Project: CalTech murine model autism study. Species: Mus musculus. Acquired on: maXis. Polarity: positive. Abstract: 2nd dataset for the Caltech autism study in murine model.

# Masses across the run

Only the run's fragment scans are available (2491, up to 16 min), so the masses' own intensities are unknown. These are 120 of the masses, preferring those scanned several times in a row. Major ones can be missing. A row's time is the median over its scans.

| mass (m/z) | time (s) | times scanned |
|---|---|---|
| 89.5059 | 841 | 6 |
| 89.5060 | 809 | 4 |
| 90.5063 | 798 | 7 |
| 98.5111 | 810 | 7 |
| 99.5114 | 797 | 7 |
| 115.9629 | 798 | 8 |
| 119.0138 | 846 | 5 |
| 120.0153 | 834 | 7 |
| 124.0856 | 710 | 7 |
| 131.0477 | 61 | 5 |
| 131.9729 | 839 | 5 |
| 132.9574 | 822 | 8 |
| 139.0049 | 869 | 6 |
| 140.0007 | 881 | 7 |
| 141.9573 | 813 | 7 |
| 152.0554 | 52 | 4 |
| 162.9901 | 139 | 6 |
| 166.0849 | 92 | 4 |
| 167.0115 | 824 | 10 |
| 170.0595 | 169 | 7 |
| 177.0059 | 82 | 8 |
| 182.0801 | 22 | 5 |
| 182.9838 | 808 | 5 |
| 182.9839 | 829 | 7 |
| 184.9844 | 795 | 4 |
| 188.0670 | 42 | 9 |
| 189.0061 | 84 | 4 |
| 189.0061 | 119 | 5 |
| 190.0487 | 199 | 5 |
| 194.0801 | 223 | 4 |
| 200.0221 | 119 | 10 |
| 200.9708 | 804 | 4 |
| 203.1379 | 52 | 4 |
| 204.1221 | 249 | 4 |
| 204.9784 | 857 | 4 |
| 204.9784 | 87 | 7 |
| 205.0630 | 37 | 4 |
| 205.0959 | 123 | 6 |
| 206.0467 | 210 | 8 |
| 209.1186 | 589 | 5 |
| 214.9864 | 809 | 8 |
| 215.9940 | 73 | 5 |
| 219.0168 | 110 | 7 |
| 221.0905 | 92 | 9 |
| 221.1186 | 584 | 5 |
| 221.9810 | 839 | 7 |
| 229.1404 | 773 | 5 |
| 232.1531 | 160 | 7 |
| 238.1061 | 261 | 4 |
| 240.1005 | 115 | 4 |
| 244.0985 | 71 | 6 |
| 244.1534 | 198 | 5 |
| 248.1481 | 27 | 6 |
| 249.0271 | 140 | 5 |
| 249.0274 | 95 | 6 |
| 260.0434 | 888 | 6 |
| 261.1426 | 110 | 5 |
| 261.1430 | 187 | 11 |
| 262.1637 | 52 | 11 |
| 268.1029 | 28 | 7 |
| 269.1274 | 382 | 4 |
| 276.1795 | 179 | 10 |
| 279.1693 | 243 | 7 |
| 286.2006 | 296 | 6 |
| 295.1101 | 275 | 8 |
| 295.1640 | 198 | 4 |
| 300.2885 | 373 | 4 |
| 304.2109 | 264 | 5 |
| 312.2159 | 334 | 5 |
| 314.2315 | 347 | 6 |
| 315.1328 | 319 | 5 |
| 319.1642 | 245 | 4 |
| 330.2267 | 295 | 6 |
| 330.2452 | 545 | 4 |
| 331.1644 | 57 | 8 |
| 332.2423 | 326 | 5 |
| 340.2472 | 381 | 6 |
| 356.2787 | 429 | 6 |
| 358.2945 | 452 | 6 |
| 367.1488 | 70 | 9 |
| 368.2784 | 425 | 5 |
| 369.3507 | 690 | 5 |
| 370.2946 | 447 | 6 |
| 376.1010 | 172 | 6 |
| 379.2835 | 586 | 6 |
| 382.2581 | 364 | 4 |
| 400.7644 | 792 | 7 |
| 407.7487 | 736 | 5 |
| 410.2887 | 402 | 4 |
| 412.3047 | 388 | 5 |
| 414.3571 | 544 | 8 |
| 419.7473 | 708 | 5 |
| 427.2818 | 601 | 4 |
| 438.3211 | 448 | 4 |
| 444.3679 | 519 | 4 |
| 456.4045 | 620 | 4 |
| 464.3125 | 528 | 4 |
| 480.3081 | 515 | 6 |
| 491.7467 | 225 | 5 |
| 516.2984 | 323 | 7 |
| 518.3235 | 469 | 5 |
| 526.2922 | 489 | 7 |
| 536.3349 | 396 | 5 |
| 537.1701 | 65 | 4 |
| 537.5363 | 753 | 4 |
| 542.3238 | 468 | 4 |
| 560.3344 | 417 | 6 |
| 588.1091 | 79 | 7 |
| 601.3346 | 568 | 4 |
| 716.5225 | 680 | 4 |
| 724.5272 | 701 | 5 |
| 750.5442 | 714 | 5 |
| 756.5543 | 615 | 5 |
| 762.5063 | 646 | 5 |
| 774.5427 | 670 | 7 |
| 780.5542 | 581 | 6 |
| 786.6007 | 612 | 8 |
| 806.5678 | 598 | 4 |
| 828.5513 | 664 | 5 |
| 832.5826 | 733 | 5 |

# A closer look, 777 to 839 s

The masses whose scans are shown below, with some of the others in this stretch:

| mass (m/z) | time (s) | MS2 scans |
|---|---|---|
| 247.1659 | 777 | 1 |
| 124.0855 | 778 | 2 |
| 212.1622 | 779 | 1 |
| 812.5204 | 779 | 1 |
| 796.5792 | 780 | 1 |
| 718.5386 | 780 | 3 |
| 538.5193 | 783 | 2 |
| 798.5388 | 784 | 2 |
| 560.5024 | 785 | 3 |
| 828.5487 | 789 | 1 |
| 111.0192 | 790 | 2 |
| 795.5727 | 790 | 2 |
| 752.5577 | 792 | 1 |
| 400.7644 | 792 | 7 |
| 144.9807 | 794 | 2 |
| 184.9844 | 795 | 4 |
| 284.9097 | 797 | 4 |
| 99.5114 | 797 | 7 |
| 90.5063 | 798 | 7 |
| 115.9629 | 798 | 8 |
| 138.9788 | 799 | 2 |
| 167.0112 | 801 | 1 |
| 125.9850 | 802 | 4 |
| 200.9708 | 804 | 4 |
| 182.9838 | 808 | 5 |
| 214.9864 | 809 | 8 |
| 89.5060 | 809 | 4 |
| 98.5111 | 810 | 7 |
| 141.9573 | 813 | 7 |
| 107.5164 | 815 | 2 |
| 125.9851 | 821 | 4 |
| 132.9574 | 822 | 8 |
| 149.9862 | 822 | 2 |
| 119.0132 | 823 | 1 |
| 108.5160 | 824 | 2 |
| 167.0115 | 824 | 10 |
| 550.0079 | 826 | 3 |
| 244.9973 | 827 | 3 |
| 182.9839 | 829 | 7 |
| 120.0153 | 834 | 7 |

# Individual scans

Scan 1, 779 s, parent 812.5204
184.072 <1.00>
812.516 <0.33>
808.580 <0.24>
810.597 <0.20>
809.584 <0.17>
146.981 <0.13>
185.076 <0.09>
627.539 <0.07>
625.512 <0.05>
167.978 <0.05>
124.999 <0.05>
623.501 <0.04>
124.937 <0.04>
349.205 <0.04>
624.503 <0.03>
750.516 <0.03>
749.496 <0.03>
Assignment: Likely formula C47H74NO8P ([M+H]+, ion C47H75NO8P+). Likely class: Glycerophospholipids.

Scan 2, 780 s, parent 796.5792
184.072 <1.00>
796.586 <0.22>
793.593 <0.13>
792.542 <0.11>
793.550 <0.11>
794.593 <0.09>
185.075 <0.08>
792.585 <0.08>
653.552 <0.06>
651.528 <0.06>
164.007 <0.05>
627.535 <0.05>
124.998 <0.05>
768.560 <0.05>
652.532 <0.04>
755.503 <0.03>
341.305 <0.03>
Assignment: Ion formula probably C45H83NO8P+.

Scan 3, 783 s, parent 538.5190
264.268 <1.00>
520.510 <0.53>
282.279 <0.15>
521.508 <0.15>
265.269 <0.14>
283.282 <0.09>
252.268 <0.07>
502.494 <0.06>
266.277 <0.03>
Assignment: Fragment formulas: 520.510 C34H66NO2+, 282.279 C18H36NO+, 264.268 C18H34N+. Fragments are those of a ceramide. Mass fits Cer 18:1;O2/16:0, C34H67NO3, as [M+H]+.

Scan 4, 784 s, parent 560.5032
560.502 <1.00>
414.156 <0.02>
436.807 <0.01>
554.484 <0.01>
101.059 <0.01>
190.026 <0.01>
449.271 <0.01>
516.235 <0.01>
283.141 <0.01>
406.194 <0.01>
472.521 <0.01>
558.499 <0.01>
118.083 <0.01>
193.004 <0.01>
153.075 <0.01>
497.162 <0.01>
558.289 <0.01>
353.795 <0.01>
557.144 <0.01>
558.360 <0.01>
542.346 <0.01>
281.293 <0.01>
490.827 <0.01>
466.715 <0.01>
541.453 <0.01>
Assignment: Comes out with scan 3, and together they fit one molecule, C34H67NO3, as [M+H]+ there and [M+Na]+ here. The ion is then C34H67NNaO3+.

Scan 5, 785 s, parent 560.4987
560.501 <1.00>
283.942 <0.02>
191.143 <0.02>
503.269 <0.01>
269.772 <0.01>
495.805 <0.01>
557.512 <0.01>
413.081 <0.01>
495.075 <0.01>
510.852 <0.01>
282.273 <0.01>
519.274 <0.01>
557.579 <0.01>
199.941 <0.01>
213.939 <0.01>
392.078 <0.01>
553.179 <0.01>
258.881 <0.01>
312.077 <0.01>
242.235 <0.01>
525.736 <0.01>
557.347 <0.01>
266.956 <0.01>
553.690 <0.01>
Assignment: Comes out with scan 3, and the two masses fit one molecule, C34H67NO3, as [M+H]+ there and [M+Na]+ here. The ion is then C34H67NNaO3+.

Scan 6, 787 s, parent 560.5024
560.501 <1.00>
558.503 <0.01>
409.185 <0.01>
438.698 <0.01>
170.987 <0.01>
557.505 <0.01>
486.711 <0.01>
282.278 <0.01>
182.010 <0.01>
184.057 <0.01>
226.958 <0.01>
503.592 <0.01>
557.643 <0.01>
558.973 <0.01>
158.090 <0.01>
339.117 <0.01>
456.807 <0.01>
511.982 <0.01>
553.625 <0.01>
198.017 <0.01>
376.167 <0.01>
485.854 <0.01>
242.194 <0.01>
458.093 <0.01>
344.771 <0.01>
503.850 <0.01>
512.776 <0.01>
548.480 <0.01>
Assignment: Comes out with scan 3, and together they fit one molecule, C34H67NO3, as [M+H]+ there and [M+Na]+ here. So this ion is probably C34H67NNaO3+.

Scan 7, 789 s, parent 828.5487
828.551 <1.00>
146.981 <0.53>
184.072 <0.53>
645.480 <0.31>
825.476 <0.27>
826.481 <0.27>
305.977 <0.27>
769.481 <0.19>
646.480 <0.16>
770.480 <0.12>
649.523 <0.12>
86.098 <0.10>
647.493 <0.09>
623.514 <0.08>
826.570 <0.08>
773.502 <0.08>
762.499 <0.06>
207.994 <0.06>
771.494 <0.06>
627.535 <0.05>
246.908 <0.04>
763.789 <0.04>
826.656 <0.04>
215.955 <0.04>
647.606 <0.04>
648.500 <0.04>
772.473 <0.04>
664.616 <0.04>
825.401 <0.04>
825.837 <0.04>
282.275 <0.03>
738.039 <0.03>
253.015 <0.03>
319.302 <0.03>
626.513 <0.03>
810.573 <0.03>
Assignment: Ion formula probably C46H80NNaO8P+. Likely class: Glycerophospholipids.

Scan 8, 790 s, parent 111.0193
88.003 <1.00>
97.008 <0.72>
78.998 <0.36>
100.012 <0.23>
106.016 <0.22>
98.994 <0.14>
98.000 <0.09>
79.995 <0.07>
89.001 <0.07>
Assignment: Ion formula probably C2H8O3P+. This scan alone may not settle the call. Some main peaks are unassigned, so the spectrum may be mixed.

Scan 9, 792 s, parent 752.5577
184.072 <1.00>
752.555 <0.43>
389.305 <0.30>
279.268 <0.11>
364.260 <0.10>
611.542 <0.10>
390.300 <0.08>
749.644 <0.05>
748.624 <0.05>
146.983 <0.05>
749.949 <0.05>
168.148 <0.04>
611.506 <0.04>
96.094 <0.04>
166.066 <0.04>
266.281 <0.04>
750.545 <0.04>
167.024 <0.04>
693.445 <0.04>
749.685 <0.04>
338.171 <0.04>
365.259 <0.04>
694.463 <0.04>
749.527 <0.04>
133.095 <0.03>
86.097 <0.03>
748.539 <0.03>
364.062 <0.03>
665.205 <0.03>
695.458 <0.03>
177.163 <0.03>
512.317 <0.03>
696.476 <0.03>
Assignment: Ion formula probably C43H79NO7P+.

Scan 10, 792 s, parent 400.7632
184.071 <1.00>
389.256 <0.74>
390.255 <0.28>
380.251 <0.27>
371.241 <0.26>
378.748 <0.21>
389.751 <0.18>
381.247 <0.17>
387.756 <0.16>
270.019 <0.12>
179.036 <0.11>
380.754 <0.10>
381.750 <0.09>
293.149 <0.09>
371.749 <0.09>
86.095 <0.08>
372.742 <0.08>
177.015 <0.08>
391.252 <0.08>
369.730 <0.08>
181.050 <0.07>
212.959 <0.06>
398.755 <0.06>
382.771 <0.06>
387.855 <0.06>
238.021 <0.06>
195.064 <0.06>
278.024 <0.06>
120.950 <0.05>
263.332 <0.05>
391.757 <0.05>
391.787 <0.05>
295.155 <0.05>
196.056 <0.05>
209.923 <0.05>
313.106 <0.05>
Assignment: Neutral losses: HF to 380.754. Low-mass fragments fit 86.095 C5H12N+. Formula: undetermined. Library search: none.

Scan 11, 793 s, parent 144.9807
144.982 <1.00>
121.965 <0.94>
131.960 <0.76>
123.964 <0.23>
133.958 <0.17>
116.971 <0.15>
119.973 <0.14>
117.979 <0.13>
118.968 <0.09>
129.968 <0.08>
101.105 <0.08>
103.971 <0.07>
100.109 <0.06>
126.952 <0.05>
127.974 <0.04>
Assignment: Reads as inorganic or metal-containing ion.

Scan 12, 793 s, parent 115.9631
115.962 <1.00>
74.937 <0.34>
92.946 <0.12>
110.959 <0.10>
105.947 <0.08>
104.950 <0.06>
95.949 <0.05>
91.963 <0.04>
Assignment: Reads as inorganic or metal-containing ion.

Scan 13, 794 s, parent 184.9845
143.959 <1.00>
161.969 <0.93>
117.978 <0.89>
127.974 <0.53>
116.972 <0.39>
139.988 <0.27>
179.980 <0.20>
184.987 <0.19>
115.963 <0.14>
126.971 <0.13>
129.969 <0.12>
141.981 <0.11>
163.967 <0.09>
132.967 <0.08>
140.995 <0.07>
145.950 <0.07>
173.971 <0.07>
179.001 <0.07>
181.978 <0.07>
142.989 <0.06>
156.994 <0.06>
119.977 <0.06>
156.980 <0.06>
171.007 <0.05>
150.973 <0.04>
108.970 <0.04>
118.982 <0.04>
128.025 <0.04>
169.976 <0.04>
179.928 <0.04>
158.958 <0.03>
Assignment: Reads as inorganic or metal-containing ion.

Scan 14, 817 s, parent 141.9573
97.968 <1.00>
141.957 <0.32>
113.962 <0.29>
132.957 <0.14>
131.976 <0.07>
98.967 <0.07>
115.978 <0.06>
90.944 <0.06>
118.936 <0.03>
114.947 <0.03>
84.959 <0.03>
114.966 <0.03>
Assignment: Reads as inorganic or metal-containing ion.

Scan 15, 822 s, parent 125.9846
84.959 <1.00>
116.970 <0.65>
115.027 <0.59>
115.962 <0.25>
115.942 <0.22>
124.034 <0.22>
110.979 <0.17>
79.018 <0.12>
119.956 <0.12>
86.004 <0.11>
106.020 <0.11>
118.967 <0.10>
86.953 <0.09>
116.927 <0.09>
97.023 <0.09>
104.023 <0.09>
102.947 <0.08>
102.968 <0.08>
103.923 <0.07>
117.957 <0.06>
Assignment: Reads as inorganic or metal-containing ion.

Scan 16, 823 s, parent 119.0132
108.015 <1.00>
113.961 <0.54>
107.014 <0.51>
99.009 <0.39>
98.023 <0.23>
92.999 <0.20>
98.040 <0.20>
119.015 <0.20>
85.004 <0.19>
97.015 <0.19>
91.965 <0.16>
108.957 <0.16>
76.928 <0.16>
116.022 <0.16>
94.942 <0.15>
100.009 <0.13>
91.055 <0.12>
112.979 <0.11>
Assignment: Formula: undetermined. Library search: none.

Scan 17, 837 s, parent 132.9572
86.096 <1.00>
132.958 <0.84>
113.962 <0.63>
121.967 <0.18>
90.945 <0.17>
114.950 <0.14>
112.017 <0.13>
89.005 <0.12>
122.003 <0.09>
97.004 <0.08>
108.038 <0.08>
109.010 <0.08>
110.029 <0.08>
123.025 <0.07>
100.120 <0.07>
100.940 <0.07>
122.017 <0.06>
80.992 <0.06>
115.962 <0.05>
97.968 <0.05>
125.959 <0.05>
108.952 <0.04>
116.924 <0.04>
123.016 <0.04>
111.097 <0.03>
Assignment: Probably not a sample metabolite as such: iron adduct ion, FeC2H5O3+.

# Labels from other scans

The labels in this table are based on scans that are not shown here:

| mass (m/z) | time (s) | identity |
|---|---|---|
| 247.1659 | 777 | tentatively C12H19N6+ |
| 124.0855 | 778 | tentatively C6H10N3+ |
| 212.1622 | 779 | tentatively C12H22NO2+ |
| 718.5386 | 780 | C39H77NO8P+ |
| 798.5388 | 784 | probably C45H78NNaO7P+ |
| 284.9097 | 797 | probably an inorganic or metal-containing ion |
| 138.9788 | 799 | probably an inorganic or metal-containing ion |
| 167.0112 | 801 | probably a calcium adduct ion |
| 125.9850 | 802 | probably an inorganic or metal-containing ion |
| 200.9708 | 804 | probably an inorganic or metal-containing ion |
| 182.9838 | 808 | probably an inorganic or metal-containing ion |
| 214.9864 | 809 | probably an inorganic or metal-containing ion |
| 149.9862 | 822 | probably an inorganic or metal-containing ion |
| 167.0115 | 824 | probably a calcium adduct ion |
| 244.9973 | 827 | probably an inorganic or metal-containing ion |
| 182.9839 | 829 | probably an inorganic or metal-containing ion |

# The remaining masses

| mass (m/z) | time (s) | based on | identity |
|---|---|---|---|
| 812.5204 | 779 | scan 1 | probably C47H74NO8P [M+H]+ |
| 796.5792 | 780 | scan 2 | tentatively C45H83NO8P+ |
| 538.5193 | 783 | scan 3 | Cer 18:1;O2/16:0, C34H67NO3 [M+H]+ |
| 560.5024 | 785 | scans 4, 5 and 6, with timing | probably [M+Na]+ of the molecule that gives 538.5193 (Cer 18:1;O2/16:0) |
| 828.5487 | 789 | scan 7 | tentatively C46H80NNaO8P+ |
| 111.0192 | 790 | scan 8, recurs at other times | tentatively C2H8O3P+ (the spectrum may be mixed) (perhaps background, or a peak's tail) |
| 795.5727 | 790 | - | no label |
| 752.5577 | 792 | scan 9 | tentatively C43H79NO7P+ |
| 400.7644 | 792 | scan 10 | no label |
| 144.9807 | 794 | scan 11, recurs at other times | probably an inorganic or metal-containing ion (perhaps background, or a peak's tail) |
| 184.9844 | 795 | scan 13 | probably an inorganic or metal-containing ion |
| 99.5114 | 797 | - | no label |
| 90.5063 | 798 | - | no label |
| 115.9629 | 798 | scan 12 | probably an inorganic or metal-containing ion |
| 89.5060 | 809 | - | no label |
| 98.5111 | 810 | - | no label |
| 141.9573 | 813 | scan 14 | probably an inorganic or metal-containing ion |
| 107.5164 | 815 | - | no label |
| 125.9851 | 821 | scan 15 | probably an inorganic or metal-containing ion |
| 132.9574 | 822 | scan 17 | probably an iron adduct ion |
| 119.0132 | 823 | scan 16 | no label |
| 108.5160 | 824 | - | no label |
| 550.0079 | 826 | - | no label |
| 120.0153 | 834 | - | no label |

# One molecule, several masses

- At 783 s, 2 masses probably come from one molecule, Cer 18:1;O2/16:0 (C34H67NO3): 538.5193 [M+H]+ and 560.5024 [M+Na]+.